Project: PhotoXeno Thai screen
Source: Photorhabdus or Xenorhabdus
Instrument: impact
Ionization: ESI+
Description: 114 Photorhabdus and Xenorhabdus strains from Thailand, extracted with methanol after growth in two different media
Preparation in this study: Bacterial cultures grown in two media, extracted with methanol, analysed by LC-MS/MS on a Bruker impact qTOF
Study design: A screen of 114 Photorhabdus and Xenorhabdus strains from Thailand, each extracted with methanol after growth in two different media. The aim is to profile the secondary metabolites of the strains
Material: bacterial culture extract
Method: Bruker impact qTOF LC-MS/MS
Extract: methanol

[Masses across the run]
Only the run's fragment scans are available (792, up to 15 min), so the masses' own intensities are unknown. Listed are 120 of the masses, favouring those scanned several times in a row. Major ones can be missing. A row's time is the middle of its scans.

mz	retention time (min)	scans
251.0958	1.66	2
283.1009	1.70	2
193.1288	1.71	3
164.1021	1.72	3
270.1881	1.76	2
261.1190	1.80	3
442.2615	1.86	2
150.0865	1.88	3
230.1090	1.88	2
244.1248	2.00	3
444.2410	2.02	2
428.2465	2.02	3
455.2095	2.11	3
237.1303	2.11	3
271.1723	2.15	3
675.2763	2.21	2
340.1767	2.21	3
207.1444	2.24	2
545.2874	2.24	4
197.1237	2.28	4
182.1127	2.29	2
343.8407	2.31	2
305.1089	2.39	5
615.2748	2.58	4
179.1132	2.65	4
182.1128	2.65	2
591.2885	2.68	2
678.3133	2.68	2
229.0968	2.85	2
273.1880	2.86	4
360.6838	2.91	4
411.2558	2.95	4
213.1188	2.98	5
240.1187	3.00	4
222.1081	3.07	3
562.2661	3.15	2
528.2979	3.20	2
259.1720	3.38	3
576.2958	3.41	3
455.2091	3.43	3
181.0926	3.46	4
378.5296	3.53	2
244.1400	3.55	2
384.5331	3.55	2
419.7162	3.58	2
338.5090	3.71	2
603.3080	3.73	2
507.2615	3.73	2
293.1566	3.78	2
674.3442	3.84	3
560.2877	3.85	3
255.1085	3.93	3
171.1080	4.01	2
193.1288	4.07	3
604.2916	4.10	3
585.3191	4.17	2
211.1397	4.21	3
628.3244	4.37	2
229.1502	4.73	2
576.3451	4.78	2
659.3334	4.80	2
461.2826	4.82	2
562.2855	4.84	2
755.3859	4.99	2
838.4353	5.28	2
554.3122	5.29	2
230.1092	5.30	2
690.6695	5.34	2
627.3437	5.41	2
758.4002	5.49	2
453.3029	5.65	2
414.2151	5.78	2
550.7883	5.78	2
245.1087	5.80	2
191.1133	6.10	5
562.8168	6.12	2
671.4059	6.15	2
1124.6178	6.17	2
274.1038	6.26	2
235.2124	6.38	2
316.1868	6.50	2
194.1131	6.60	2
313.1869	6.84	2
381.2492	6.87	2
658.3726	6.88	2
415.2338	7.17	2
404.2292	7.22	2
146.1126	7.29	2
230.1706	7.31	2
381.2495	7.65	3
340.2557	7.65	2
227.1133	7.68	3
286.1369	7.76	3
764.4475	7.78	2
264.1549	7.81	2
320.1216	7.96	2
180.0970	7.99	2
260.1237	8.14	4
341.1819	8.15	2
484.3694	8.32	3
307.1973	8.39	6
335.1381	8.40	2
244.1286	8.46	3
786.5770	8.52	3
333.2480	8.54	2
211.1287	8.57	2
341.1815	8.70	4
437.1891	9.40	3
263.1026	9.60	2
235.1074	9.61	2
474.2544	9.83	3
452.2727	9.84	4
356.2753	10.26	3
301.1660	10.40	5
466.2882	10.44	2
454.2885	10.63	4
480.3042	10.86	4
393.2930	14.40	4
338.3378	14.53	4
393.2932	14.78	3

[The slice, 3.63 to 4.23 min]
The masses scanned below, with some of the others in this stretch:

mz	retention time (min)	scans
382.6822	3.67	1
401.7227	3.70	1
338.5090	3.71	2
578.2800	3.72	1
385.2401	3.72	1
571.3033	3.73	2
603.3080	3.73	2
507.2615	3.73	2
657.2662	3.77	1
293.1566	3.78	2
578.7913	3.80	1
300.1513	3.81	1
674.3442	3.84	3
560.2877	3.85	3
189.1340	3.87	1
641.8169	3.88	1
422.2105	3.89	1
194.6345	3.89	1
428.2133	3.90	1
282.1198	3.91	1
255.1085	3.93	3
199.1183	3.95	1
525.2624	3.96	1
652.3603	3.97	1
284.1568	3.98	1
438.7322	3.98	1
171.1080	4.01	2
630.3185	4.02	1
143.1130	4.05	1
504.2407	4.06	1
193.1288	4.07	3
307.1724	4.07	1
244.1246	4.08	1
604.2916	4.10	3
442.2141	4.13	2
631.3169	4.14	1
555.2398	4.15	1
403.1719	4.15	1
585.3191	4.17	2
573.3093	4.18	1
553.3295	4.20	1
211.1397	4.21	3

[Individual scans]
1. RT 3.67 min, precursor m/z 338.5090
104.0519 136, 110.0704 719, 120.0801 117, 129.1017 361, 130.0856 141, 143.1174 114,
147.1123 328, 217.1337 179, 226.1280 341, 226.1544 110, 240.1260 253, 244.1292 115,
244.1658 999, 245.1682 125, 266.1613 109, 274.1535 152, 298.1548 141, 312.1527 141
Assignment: No confident match or formula.

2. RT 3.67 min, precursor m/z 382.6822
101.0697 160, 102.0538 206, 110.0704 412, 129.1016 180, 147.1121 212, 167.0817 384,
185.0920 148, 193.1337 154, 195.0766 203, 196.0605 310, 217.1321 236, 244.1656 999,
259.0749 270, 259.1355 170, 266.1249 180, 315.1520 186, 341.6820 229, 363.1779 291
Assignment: Low-mass fragments fit 102.0538 C4H8NO2+, 101.0697 C4H9N2O+.

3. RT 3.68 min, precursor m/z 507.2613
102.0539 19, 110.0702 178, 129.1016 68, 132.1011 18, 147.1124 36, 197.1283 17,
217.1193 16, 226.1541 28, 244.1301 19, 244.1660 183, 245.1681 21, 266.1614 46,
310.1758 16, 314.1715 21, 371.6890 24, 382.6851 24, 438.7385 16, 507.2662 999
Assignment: Low-mass fragments fit 102.0539 C4H8NO2+.

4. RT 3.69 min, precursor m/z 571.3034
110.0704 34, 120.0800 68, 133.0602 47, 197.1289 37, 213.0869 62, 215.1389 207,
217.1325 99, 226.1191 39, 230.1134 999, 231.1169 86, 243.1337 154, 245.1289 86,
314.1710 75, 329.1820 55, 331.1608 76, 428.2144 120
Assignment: [M+H]+ of C25H42N6O9; a weak lead is CCC(C)C(NC(=O)C(N)CCC(=O)O)C(=O)NC(C(=O)N1CCCC1C(=O)NC(CC(N)=O)C(=O)O)C(C)C or something close to it. (p = 0.51).
Annotated peaks:
  230.1134 = C9H16N3O4+
  217.1325 = C13H17N2O+
  215.1389 = C10H19N2O3+
  133.0602 = C4H9N2O3+
Candidates for C25H42N6O9 [M+H]+, with the chance of each:
  CCC(C)C(NC(=O)C(N)CCC(=O)O)C(=O)NC(C(=O)N1CCCC1C(=O)NC(CC(N)=O)C(=O)O)C(C)C: 0.13
  none of these: 0.87

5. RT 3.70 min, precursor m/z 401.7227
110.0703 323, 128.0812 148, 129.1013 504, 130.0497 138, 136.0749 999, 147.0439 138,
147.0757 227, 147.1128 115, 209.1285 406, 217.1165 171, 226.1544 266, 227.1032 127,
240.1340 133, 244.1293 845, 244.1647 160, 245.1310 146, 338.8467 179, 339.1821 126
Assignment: Unknown.

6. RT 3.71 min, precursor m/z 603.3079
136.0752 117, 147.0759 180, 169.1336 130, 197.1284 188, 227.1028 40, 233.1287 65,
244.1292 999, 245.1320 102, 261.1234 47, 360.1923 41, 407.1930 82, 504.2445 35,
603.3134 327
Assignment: Likely CC(C)C(N)C(=O)N1CCCC1C(=O)NC(Cc1ccc(O)cc1)C(=O)N1CCCC1C(=O)NC(CCC(N)=O)C(=O)O or a close isomer (C29H42N6O8, [M+H]+). (p = 0.78).
Annotated peaks:
  603.3134 = C29H43N6O8+ precursor
  197.1284 = C10H17N2O2+
  169.1336 = C9H17N2O+
  147.0759 = C5H11N2O3+
  136.0752 = C8H10NO+

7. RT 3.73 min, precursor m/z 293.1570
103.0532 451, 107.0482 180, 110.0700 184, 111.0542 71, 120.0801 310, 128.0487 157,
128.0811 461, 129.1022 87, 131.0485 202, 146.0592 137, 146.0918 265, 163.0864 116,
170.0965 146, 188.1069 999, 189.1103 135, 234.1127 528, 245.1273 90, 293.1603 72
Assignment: Ion C14H21N4O3+, likely [M+H]+ of C14H20N4O3; structure open. (p = 0.81).
Annotated peaks:
  293.1603 = C14H21N4O3+ precursor
  234.1127 = C13H16NO3+ (loss of CH5N3)
  188.1069 = C12H14NO+
  170.0965 = C12H12N+
  163.0864 = C9H11N2O+
  146.0918 = C5H12N3O2+
  146.0592 = C9H8NO+
  131.0485 = C9H7O+
  129.1022 = C6H13N2O+
  128.0811 = C5H10N3O+
  128.0487 = C9H6N+
  111.0542 = C5H7N2O+
  110.0700 = C5H8N3+
  107.0482 = C7H7O+
  103.0532 = C8H7+
Candidates for C14H20N4O3 [M+H]+, with the chance of each:
  N=C(N)NCCCC(=O)NC(Cc1ccccc1)C(=O)O (in silico): 0.16
  none of these: 0.84

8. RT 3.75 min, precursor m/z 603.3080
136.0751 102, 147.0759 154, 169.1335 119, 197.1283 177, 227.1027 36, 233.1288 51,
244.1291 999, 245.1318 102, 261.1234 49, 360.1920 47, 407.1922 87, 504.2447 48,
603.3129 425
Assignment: Likely CC(C)C(N)C(=O)N1CCCC1C(=O)NC(Cc1ccc(O)cc1)C(=O)N1CCCC1C(=O)NC(CCC(N)=O)C(=O)O or a close isomer (C29H42N6O8, [M+H]+). (p = 0.78).
Annotated peaks:
  603.3129 = C29H43N6O8+ precursor
  504.2447 = C24H34N5O7+ (loss of C5H9NO)
  197.1283 = C10H17N2O2+
  169.1335 = C9H17N2O+
  147.0759 = C5H11N2O3+
  136.0751 = C8H10NO+

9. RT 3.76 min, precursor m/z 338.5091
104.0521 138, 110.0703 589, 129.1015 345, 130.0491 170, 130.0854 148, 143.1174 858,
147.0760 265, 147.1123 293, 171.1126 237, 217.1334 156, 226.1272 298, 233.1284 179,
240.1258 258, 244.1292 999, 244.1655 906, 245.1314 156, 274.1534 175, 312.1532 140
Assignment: Unknown.

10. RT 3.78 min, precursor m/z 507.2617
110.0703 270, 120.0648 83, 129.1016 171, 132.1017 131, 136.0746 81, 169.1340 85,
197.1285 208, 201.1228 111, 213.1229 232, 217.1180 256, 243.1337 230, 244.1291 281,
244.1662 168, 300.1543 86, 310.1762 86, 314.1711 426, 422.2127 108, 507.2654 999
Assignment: No annotation.

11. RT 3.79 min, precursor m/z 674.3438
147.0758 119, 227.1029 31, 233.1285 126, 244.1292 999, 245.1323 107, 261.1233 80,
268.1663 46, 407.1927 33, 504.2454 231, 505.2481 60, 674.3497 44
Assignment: [M+H]+ of C32H47N7O9; a weak lead is CC(N)C(=O)NC(C(=O)N1CCCC1C(=O)NC(Cc1ccc(O)cc1)C(=O)N1CCCC1C(=O)NC(CCC(N)=O)C(=O)O)C(C)C or something close to it. (p = 0.52).
Annotated peaks:
  674.3497 = C32H48N7O9+ precursor
  147.0758 = C5H11N2O3+

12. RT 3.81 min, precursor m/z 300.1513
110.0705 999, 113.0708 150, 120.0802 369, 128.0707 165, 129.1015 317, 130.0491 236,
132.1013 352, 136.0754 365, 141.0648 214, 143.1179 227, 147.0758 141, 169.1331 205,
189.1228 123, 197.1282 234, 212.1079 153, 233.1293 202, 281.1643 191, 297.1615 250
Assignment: Best ion formula, uncertain: C13H22N3O5+. This scan alone may not settle the call. (p = 0.66).
Annotated peaks:
  197.1282 = C10H17N2O2+
  189.1228 = C8H17N2O3+
  169.1331 = C9H17N2O+
  147.0758 = C5H11N2O3+
  143.1179 = C7H15N2O+
  141.0648 = C6H9N2O2+
  136.0754 = C8H10NO+
  132.1013 = C6H14NO2+
  130.0491 = C5H8NO3+
  129.1015 = C6H13N2O+
  128.0707 = C6H10NO2+
  113.0708 = C5H9N2O+
  110.0705 = C5H8N3+

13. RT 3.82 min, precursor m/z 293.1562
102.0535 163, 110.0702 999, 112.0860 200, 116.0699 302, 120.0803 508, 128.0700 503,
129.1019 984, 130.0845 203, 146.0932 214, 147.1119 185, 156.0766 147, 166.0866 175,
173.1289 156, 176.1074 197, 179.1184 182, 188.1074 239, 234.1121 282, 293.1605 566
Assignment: Ion C14H21N4O3+, likely [M+H]+ of C14H20N4O3; structure open. (p = 0.75). Class: Carboxylic acids and derivatives. This scan alone may not settle the call.
Annotated peaks:
  293.1605 = C14H21N4O3+ precursor
  234.1121 = C13H16NO3+ (loss of CH5N3)
  188.1074 = C12H14NO+
  179.1184 = C10H15N2O+
  176.1074 = C11H14NO+
  173.1289 = C8H17N2O2+
  166.0866 = C9H12NO2+
  156.0766 = C6H10N3O2+
  147.1119 = C6H15N2O2+
  130.0845 = C6H12NO2+
  129.1019 = C6H13N2O+
  128.0700 = C6H10NO2+
  116.0699 = C5H10NO2+
  112.0860 = C5H10N3+
  110.0702 = C5H8N3+
  102.0535 = C4H8NO2+
Candidates for C14H20N4O3 [M+H]+, with the chance of each:
  N=C(N)NCCCC(=O)NC(Cc1ccccc1)C(=O)O (in silico): 0.13
  none of these: 0.87

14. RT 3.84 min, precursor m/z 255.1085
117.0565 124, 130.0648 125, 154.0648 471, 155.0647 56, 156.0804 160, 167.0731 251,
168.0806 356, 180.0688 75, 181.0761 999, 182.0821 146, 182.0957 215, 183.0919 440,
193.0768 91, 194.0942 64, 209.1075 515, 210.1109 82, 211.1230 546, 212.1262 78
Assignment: Ion C15H15N2O2+, likely [M+H]+ of C15H14N2O2; structure open. (p = 0.77).
Annotated peaks:
  211.1230 = C14H15N2+ (loss of CO2)
  209.1075 = C14H13N2+ (loss of CH2O2)
  194.0942 = C14H12N+ (loss of CH3NO2)
  193.0768 = C13H9N2+ (loss of C2H6O2)
  183.0919 = C12H11N2+ (loss of C3H4O2)
  182.0957 = C13H12N+ (loss of C2H3NO2)
  181.0761 = C12H9N2+ (loss of C3H6O2)
  168.0806 = C12H10N+ (loss of C3H5NO2)
  156.0804 = C11H10N+ (loss of C4H5NO2)
  154.0648 = C11H8N+
  130.0648 = C9H8N+

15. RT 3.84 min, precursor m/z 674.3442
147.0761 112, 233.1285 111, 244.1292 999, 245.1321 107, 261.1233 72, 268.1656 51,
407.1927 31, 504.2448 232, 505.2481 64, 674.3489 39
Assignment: [M+H]+ of C32H47N7O9; a weak lead is CC(N)C(=O)NC(C(=O)N1CCCC1C(=O)NC(Cc1ccc(O)cc1)C(=O)N1CCCC1C(=O)NC(CCC(N)=O)C(=O)O)C(C)C or something close to it. (p = 0.51).
Annotated peaks:
  674.3489 = C32H48N7O9+ precursor
  147.0761 = C5H11N2O3+

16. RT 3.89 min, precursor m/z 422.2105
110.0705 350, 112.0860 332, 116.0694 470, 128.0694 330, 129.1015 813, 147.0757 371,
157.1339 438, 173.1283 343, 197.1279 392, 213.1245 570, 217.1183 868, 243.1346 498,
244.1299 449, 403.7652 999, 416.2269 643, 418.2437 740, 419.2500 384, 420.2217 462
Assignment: Low-mass fragments fit 116.0694 C5H10NO2+.

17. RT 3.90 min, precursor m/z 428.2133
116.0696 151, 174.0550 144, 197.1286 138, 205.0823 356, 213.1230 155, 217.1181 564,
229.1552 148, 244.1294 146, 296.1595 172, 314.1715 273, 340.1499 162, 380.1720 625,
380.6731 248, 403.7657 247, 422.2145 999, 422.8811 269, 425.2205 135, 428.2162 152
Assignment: Low-mass fragments fit 116.0696 C5H10NO2+.

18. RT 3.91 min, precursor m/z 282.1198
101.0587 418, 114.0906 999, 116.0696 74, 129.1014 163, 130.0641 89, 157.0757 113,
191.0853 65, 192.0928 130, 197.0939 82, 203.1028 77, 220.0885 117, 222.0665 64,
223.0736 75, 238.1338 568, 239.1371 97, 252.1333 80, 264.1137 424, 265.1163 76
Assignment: Low-mass fragments fit 116.0696 C5H10NO2+. Tentative formulas, best first: C16H16N3O2+, score 0.29.

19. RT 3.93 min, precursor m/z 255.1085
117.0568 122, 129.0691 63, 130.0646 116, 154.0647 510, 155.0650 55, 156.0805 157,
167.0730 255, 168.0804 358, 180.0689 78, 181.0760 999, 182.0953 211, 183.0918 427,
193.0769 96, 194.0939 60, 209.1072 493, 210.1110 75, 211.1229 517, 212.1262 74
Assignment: Ion C15H15N2O2+, likely [M+H]+ of C15H14N2O2; structure open. (p = 0.77).
Annotated peaks:
  211.1229 = C14H15N2+ (loss of CO2)
  209.1072 = C14H13N2+ (loss of CH2O2)
  194.0939 = C14H12N+ (loss of CH3NO2)
  193.0769 = C13H9N2+ (loss of C2H6O2)
  183.0918 = C12H11N2+ (loss of C3H4O2)
  182.0953 = C13H12N+ (loss of C2H3NO2)
  181.0760 = C12H9N2+ (loss of C3H6O2)
  168.0804 = C12H10N+ (loss of C3H5NO2)
  156.0805 = C11H10N+ (loss of C4H5NO2)
  154.0647 = C11H8N+
  130.0646 = C9H8N+
  129.0691 = C10H9+

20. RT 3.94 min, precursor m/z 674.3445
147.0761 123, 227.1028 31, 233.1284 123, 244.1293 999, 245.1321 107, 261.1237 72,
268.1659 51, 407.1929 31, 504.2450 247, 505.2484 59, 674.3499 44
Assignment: [M+H]+ of C32H47N7O9; a weak lead is CC(N)C(=O)NC(C(=O)N1CCCC1C(=O)NC(Cc1ccc(O)cc1)C(=O)N1CCCC1C(=O)NC(CCC(N)=O)C(=O)O)C(C)C or something close to it. (p = 0.51).
Annotated peaks:
  674.3499 = C32H48N7O9+ precursor
  147.0761 = C5H11N2O3+

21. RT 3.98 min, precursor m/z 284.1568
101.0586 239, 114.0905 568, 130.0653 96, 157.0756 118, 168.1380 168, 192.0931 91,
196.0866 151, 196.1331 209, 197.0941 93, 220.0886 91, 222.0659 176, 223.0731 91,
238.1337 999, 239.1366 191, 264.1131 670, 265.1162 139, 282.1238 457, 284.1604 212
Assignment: Probably not a sample metabolite as such: calcium adduct ion, CaC16H24N2+. (p = 0.58)

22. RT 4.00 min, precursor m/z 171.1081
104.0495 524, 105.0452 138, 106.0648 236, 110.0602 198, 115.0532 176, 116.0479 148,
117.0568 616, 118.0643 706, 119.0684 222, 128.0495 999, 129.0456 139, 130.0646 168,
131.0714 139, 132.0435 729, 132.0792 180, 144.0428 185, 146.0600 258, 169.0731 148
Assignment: Not annotated.

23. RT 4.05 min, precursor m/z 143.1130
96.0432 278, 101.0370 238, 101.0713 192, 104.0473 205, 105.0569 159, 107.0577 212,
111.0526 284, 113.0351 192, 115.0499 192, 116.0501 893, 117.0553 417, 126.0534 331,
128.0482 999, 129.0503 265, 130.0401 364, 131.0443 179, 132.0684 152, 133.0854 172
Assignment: Not annotated.

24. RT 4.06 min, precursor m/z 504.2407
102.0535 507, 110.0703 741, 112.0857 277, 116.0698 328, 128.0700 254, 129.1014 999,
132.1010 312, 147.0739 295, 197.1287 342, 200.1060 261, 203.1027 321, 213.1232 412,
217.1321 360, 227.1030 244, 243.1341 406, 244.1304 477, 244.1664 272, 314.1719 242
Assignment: Low-mass fragments fit 147.0739 C5H11N2O3+, 116.0698 C5H10NO2+, 102.0535 C4H8NO2+.

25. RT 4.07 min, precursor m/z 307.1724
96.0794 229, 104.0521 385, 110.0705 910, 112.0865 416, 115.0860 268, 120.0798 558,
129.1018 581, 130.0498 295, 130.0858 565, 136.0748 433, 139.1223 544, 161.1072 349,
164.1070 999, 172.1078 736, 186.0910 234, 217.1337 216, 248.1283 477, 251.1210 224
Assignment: Low-mass fragments fit 115.0860 C5H11N2O+. Tentative formulas, best first: C15H23N4O3+, score 0.44.

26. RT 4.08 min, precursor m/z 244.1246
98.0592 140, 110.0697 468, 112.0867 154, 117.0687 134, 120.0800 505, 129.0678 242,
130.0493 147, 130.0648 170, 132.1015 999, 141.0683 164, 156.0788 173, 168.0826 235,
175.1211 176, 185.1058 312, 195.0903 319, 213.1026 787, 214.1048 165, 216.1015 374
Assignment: No annotation.

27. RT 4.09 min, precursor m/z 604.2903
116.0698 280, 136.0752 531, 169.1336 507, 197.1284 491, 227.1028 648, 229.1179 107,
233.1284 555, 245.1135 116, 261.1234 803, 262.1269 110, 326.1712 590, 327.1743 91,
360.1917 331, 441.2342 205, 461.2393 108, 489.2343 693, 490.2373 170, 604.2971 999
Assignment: Likely beta-casochemotide-1, CC(C)C(NC(=O)C1CCCN1C(=O)C(N)Cc1ccc(O)cc1)C(=O)NC(CCC(=O)O)C(=O)N1CCCC1C(=O)O or a close isomer (C29H41N5O9, [M+H]+). (p = 0.74).
Annotated peaks:
  604.2971 = C29H42N5O9+ precursor
  489.2343 = C24H33N4O7+
  229.1179 = C10H17N2O4+
  197.1284 = C10H17N2O2+
  169.1336 = C9H17N2O+
  136.0752 = C8H10NO+
  116.0698 = C5H10NO2+

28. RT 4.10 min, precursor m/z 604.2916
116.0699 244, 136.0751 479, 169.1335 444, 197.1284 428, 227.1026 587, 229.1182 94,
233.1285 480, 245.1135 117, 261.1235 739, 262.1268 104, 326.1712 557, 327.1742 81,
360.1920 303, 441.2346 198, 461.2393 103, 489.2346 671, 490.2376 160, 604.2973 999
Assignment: Likely beta-casochemotide-1, CC(C)C(NC(=O)C1CCCN1C(=O)C(N)Cc1ccc(O)cc1)C(=O)NC(CCC(=O)O)C(=O)N1CCCC1C(=O)O or a close isomer (C29H41N5O9, [M+H]+). (p = 0.74). Class: Polypeptides.
Annotated peaks:
  604.2973 = C29H42N5O9+ precursor
  489.2346 = C24H33N4O7+
  229.1182 = C10H17N2O4+
  227.1026 = C10H15N2O4+
  197.1284 = C10H17N2O2+
  169.1335 = C9H17N2O+
  136.0751 = C8H10NO+
  116.0699 = C5H10NO2+

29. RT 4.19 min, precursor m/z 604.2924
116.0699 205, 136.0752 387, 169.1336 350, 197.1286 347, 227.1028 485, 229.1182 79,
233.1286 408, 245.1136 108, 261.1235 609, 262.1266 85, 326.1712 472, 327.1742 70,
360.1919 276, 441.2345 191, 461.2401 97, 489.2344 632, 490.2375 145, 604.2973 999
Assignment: Likely beta-casochemotide-1, CC(C)C(NC(=O)C1CCCN1C(=O)C(N)Cc1ccc(O)cc1)C(=O)NC(CCC(=O)O)C(=O)N1CCCC1C(=O)O or a close isomer (C29H41N5O9, [M+H]+). (p = 0.74). Class: Polypeptides.
Annotated peaks:
  604.2973 = C29H42N5O9+ precursor
  489.2344 = C24H33N4O7+
  229.1182 = C10H17N2O4+
  197.1286 = C10H17N2O2+
  169.1336 = C9H17N2O+
  136.0752 = C8H10NO+
  116.0699 = C5H10NO2+

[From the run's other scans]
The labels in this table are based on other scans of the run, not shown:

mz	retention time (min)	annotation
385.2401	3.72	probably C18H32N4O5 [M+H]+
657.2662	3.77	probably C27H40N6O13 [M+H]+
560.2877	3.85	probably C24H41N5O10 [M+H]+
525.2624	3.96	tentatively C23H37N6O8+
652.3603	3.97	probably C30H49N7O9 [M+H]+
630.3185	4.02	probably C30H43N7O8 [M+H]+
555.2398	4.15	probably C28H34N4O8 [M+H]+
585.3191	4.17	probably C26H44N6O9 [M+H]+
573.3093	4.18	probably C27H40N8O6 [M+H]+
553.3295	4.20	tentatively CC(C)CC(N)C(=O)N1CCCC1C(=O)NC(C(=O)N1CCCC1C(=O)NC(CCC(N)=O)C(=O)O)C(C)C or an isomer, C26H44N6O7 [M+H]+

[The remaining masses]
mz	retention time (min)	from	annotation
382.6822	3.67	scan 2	not assigned
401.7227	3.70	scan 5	not assigned
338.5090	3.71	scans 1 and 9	not assigned
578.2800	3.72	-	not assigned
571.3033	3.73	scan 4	tentatively CCC(C)C(NC(=O)C(N)CCC(=O)O)C(=O)NC(C(=O)N1CCCC1C(=O)NC(CC(N)=O)C(=O)O)C(C)C or an isomer, C25H42N6O9 [M+H]+
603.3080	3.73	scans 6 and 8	likely CC(C)C(N)C(=O)N1CCCC1C(=O)NC(Cc1ccc(O)cc1)C(=O)N1CCCC1C(=O)NC(CCC(N)=O)C(=O)O or an isomer, C29H42N6O8 [M+H]+
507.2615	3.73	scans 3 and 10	not assigned
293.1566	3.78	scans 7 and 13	probably C14H20N4O3 [M+H]+
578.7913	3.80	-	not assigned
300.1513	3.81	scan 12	tentatively C13H22N3O5+
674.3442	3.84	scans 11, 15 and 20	tentatively CC(N)C(=O)NC(C(=O)N1CCCC1C(=O)NC(Cc1ccc(O)cc1)C(=O)N1CCCC1C(=O)NC(CCC(N)=O)C(=O)O)C(C)C or an isomer, C32H47N7O9 [M+H]+
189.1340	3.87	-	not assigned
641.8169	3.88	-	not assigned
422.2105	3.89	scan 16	not assigned
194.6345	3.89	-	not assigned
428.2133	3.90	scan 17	not assigned
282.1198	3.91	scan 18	not assigned
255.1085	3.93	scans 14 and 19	probably C15H14N2O2 [M+H]+
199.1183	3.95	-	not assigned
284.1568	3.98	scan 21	probably a calcium adduct ion
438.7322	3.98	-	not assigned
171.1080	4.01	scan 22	not assigned
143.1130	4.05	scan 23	not assigned
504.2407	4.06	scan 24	not assigned
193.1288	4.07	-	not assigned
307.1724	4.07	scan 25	not assigned
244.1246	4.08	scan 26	not assigned
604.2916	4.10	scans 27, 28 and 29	likely beta-casochemotide-1 or an isomer, C29H41N5O9 [M+H]+
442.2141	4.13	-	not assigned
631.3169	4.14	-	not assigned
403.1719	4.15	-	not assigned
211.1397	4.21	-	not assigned